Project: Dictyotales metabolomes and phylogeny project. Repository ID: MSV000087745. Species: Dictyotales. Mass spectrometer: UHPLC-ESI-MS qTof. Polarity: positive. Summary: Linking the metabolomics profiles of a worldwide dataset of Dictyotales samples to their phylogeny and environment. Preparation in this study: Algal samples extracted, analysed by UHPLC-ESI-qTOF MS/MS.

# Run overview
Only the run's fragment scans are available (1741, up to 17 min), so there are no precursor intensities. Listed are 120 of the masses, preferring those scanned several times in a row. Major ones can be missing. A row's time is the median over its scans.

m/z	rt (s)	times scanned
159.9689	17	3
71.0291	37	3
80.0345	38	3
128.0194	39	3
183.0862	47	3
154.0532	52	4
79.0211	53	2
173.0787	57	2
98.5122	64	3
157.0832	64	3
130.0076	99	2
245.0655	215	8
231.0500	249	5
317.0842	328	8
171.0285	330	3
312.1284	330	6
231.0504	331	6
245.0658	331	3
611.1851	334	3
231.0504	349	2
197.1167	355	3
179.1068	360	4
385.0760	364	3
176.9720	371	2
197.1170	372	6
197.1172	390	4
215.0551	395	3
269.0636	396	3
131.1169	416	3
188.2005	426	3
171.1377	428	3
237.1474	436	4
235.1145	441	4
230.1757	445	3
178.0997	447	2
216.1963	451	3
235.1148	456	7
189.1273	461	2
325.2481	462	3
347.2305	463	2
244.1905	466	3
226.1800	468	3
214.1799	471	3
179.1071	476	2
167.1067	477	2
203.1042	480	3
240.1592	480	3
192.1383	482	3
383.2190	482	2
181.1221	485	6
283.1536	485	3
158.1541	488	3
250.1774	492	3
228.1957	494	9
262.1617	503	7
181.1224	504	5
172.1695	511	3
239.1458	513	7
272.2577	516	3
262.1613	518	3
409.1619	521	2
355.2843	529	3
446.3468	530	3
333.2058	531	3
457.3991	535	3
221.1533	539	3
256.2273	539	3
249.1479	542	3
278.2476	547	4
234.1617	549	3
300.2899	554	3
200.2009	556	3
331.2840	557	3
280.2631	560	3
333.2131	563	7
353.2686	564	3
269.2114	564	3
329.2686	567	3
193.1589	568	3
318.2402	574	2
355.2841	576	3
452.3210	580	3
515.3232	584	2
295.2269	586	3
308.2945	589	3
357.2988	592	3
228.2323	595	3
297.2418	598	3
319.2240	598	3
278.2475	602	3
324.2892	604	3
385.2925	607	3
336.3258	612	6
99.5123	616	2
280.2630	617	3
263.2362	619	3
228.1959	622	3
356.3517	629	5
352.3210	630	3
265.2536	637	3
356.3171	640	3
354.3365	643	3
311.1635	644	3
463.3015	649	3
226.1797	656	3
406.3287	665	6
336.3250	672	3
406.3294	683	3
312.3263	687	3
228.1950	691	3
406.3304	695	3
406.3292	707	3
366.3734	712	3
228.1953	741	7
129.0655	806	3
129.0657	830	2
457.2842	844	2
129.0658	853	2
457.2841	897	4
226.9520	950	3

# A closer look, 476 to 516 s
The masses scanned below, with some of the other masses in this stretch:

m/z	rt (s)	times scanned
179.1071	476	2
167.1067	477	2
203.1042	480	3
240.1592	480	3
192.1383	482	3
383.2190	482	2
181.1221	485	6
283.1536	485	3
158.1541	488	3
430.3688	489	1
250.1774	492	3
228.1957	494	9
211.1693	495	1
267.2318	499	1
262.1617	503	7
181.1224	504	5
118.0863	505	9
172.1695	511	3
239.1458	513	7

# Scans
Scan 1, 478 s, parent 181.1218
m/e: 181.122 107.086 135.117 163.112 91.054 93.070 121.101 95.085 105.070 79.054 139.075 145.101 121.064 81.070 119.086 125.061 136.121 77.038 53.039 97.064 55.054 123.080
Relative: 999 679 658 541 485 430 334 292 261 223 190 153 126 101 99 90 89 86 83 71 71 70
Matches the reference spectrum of Dihydroactinidiolide. Formula C11H16O2, ion [M+H]+, structure CC1(C)CCCC2(C)OC(=O)C=C12.
Peak formulas, by exact mass: 181.122: precursor; 163.112: C11H15O+; 145.101: C11H13+; 139.075: C8H11O2+; 135.117: C10H15+; 123.080: C8H11O+; 121.101: C9H13+; 121.064: C8H9O+; 119.086: C9H11+; 107.086: C8H11+; 105.070: C8H9+; 97.064: C6H9O+; 95.085: C7H11+; 93.070: C7H9+; 91.054: C7H7+; 81.070: C6H9+; 79.054: C6H7+; 77.038: C6H5+; 55.054: C4H7+; 53.039: C4H5+

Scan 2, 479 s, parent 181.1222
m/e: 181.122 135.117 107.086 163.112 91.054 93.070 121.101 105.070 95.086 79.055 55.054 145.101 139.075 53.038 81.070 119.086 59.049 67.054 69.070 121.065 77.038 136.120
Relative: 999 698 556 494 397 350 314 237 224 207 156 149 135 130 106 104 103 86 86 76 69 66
C11H16O2, seen as [M+H]+. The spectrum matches Dihydroactinidiolide, CC1(C)CCCC2(C)OC(=O)C=C12 (MSI level 2). Isomers are not excluded.
Peak formulas, by exact mass: 181.122: precursor; 163.112: C11H15O+; 145.101: C11H13+; 139.075: C8H11O2+; 135.117: C10H15+; 121.101: C9H13+; 121.065: C8H9O+; 119.086: C9H11+; 107.086: C8H11+; 105.070: C8H9+; 95.086: C7H11+; 93.070: C7H9+; 91.054: C7H7+; 81.070: C6H9+; 79.055: C6H7+; 77.038: C6H5+; 69.070: C5H9+; 67.054: C5H7+; 59.049: C3H7O+; 55.054: C4H7+; 53.038: C4H5+

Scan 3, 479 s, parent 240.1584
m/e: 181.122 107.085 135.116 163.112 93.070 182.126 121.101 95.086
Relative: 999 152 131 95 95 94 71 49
Ion formula C13H22NO3+; adduct and structure open.
Peak formulas, by exact mass: 181.122: C11H17O2+; 163.112: C11H15O+; 135.116: C10H15+; 121.101: C9H13+; 107.085: C8H11+; 95.086: C7H11+; 93.070: C7H9+

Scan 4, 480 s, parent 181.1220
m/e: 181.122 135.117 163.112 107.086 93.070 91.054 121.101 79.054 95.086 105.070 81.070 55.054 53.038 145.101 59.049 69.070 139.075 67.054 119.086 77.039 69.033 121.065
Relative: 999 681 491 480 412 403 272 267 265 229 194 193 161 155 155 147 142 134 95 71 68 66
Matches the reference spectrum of Dihydroactinidiolide. Formula C11H16O2, ion [M+H]+, structure CC1(C)CCCC2(C)OC(=O)C=C12.
Peak formulas, by exact mass: 181.122: precursor; 163.112: C11H15O+; 145.101: C11H13+; 139.075: C8H11O2+; 135.117: C10H15+; 121.101: C9H13+; 121.065: C8H9O+; 119.086: C9H11+; 107.086: C8H11+; 105.070: C8H9+; 95.086: C7H11+; 93.070: C7H9+; 91.054: C7H7+; 81.070: C6H9+; 79.054: C6H7+; 77.039: C6H5+; 69.070: C5H9+; 69.033: C4H5O+; 67.054: C5H7+; 59.049: C3H7O+; 55.054: C4H7+; 53.038: C4H5+

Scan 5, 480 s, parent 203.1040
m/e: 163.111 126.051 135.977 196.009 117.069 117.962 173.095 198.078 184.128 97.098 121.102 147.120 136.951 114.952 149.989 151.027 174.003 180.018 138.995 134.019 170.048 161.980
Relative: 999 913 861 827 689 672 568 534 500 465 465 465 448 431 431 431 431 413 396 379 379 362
Comes out with scan 1, and the two masses fit one molecule, C11H16O2, as [M+H]+ there and [M+Na]+ here. Going by this scan only: By mass alone: 121.102 C9H13+.

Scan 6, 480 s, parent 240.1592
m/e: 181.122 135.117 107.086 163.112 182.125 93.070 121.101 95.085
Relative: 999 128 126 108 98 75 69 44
Ion formula C13H22NO3+; adduct and structure open.
Peak formulas, by exact mass: 181.122: C11H17O2+; 163.112: C11H15O+; 135.117: C10H15+; 121.101: C9H13+; 107.086: C8H11+; 95.085: C7H11+; 93.070: C7H9+

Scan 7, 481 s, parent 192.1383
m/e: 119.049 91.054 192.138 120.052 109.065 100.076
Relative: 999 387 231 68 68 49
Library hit: DEET; C12H17NO; [M+H]+; CCN(CC)C(=O)c1cccc(C)c1. Regioisomers cannot be ruled out by MS2.
Peak formulas, by exact mass: 192.138: precursor; 119.049: C8H7O+; 109.065: C7H9O+; 100.076: C5H10NO+; 91.054: C7H7+

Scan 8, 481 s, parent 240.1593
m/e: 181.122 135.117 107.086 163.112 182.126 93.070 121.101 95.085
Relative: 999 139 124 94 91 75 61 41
Ion formula C13H22NO3+; adduct and structure open.
Peak formulas, by exact mass: 181.122: C11H17O2+; 163.112: C11H15O+; 135.117: C10H15+; 121.101: C9H13+; 107.086: C8H11+; 95.085: C7H11+; 93.070: C7H9+

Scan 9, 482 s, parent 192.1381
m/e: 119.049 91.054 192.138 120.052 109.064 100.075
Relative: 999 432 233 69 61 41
Putatively DEET (C12H17NO, [M+H]+): CCN(CC)C(=O)c1cccc(C)c1.
Peak formulas, by exact mass: 192.138: precursor; 119.049: C8H7O+; 109.064: C7H9O+; 100.075: C5H10NO+; 91.054: C7H7+

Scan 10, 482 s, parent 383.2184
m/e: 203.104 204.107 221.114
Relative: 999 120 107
Appears at about the same time as scan 1, and together they fit one molecule, C11H16O2, as [M+H]+ there and [2M+Na]+ here. So this ion is probably C22H32NaO4+.
Peak formulas, by exact mass: 221.114: C11H18NaO3+; 203.104: C11H16NaO2+

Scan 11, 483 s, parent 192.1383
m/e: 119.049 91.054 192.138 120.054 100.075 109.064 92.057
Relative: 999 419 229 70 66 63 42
DEET, C12H17NO, [M+H]+, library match (level 2). SMILES CCN(CC)C(=O)c1cccc(C)c1.
Peak formulas, by exact mass: 192.138: precursor; 119.049: C8H7O+; 109.064: C7H9O+; 100.075: C5H10NO+; 91.054: C7H7+

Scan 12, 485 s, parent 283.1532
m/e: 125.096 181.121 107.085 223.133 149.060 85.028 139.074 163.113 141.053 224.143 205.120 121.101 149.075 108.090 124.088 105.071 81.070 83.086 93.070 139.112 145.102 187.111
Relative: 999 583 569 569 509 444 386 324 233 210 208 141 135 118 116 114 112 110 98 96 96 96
Ion C15H23O5+, likely [M+H]+ of C15H22O5; structure open.
Peak formulas, by exact mass: 223.133: C13H19O3+; 187.111: C13H15O+; 181.121: C11H17O2+; 149.060: C9H9O2+; 145.102: C11H13+; 139.112: C9H15O+; 125.096: C8H13O+; 121.101: C9H13+; 107.085: C8H11+; 105.071: C8H9+; 93.070: C7H9+; 85.028: C4H5O2+; 83.086: C6H11+; 81.070: C6H9+

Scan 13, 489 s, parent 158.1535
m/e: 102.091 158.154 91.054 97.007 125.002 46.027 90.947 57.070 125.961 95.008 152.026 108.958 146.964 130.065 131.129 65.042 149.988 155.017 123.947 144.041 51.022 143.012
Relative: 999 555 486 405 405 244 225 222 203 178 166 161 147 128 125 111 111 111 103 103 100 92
Ion formula C9H20NO+; adduct and structure open. Much of the strong signal is not assigned to this ion.

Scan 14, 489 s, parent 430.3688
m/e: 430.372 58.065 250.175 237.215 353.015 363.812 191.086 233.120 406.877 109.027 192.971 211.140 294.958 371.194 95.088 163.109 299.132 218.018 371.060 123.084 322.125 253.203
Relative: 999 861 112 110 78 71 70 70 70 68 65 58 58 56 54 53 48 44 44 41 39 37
Formula candidates: C28H48NO2+, score 0.12. By mass alone: 58.065 C3H8N+.

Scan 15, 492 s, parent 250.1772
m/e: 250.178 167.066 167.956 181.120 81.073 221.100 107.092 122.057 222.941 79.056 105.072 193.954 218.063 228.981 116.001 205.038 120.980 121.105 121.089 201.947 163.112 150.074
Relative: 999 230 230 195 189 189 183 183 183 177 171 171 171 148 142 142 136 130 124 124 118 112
Ion formula C13H25NNaO2+; adduct and structure open. This ion alone may not settle the call. Much of the strong signal is not assigned to this ion.

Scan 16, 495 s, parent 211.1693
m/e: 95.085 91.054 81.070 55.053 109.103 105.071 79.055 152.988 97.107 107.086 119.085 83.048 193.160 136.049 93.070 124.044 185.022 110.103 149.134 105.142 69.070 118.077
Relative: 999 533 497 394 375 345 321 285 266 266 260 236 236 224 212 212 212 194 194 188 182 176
Ion formula C13H23O2+; adduct and structure open.

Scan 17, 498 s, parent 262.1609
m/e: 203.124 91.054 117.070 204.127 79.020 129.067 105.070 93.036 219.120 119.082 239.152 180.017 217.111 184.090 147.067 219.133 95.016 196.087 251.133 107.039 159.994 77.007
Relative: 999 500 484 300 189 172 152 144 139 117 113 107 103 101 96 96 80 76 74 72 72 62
By mass alone: 117.070 C9H9+, 105.070 C8H9+, 91.054 C7H7+.

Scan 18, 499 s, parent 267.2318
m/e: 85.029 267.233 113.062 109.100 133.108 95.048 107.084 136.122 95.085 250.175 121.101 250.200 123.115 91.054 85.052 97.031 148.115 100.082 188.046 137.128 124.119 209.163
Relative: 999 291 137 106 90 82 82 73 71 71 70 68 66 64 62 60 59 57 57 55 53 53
Ion C17H31O2+, likely [M+H]+ of C17H30O2; structure open.
Peak formulas, by exact mass: 267.233: precursor; 121.101: C9H13+; 95.085: C7H11+; 91.054: C7H7+; 85.029: C4H5O2+
Possible structures for C17H30O2 [M+H]+ (probability): 46% Hydroprene, CCOC(=O)C=C(C)C=CCC(C)CCCC(C)C; 7% ethyl 3,7,9,10-tetramethylundeca-2,4-dienoate, CCOC(=O)C=C(C)C=CCC(C)CC(C)C(C)C; 3% ethyl 3,7,10,10-tetramethylundeca-2,4-dienoate, CCOC(=O)C=C(C)C=CCC(C)CCC(C)(C)C; 44% not listed

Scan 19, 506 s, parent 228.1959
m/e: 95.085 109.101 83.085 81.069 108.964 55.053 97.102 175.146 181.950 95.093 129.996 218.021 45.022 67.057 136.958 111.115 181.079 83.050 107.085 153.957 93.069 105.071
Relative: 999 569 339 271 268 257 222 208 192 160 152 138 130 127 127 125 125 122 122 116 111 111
Ion formula C13H26NO2+; adduct and structure open.
Peak formulas, by exact mass: 109.101: C8H13+; 107.085: C8H11+; 105.071: C8H9+; 97.102: C7H13+; 95.085: C7H11+; 93.069: C7H9+; 83.085: C6H11+; 83.050: C5H7O+; 81.069: C6H9+

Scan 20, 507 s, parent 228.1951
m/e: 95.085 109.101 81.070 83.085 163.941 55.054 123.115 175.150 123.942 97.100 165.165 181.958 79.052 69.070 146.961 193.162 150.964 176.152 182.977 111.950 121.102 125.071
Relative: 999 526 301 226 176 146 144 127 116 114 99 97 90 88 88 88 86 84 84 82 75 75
Ion formula C13H26NO2+; adduct and structure open.
Peak formulas, by exact mass: 121.102: C9H13+; 109.101: C8H13+; 97.100: C7H13+; 95.085: C7H11+; 83.085: C6H11+; 81.070: C6H9+; 69.070: C5H9+; 55.054: C4H7+

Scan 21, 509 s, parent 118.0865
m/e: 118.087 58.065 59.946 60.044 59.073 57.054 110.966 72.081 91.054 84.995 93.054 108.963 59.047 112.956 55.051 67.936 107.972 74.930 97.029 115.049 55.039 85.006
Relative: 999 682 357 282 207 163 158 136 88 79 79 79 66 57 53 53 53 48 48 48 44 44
Ion formula C5H12NO2+; adduct and structure open.
Peak formulas, by exact mass: 118.087: precursor; 72.081: C4H10N+; 60.044: C2H6NO+; 58.065: C3H8N+

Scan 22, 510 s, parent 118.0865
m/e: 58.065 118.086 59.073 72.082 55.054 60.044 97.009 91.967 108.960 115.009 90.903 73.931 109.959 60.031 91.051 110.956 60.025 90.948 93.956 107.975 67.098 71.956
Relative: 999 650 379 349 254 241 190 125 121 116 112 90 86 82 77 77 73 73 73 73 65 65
Ion formula C5H12NO2+; adduct and structure open.
Peak formulas, by exact mass: 118.086: precursor; 72.082: C4H10N+; 60.044: C2H6NO+; 58.065: C3H8N+; 55.054: C4H7+

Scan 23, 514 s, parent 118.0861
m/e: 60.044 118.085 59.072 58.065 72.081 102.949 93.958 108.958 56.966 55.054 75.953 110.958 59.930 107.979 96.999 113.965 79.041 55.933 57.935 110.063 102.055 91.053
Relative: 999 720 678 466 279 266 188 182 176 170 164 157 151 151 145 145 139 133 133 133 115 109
Ion formula C5H12NO2+; adduct and structure open.
Peak formulas, by exact mass: 118.085: precursor; 102.055: C4H8NO2+; 72.081: C4H10N+; 60.044: C2H6NO+; 58.065: C3H8N+; 55.054: C4H7+

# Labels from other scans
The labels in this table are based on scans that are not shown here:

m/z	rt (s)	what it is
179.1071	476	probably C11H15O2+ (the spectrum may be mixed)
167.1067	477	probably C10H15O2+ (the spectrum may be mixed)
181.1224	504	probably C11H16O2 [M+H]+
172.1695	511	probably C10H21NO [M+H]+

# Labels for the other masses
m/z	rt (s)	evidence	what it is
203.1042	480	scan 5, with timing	probably [M+Na]+ of the molecule that gives 181.1221 (putatively Dihydroactinidiolide)
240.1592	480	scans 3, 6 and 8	C13H22NO3+
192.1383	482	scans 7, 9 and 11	putatively DEET, C12H17NO [M+H]+
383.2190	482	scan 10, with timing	probably [2M+Na]+ of the molecule that gives 181.1221 (putatively Dihydroactinidiolide)
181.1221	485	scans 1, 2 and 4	putatively Dihydroactinidiolide, C11H16O2 [M+H]+
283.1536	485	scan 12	probably C15H22O5 [M+H]+
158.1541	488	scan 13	probably C9H20NO+ (the spectrum may be mixed)
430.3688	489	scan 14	no label
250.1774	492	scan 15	probably C13H25NNaO2+ (the spectrum may be mixed)
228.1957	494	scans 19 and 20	C13H26NO2+
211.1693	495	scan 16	probably C13H23O2+
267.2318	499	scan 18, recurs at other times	probably C17H30O2 [M+H]+ (perhaps background, or a peak's tail)
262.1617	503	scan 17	no label
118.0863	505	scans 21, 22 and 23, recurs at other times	C5H12NO2+ (perhaps background, or a peak's tail)
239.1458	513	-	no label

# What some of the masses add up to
- At 485 s, 3 masses probably come from one molecule, putatively Dihydroactinidiolide (C11H16O2): 181.1221 [M+H]+, 203.1042 [M+Na]+ and 383.2190 [2M+Na]+.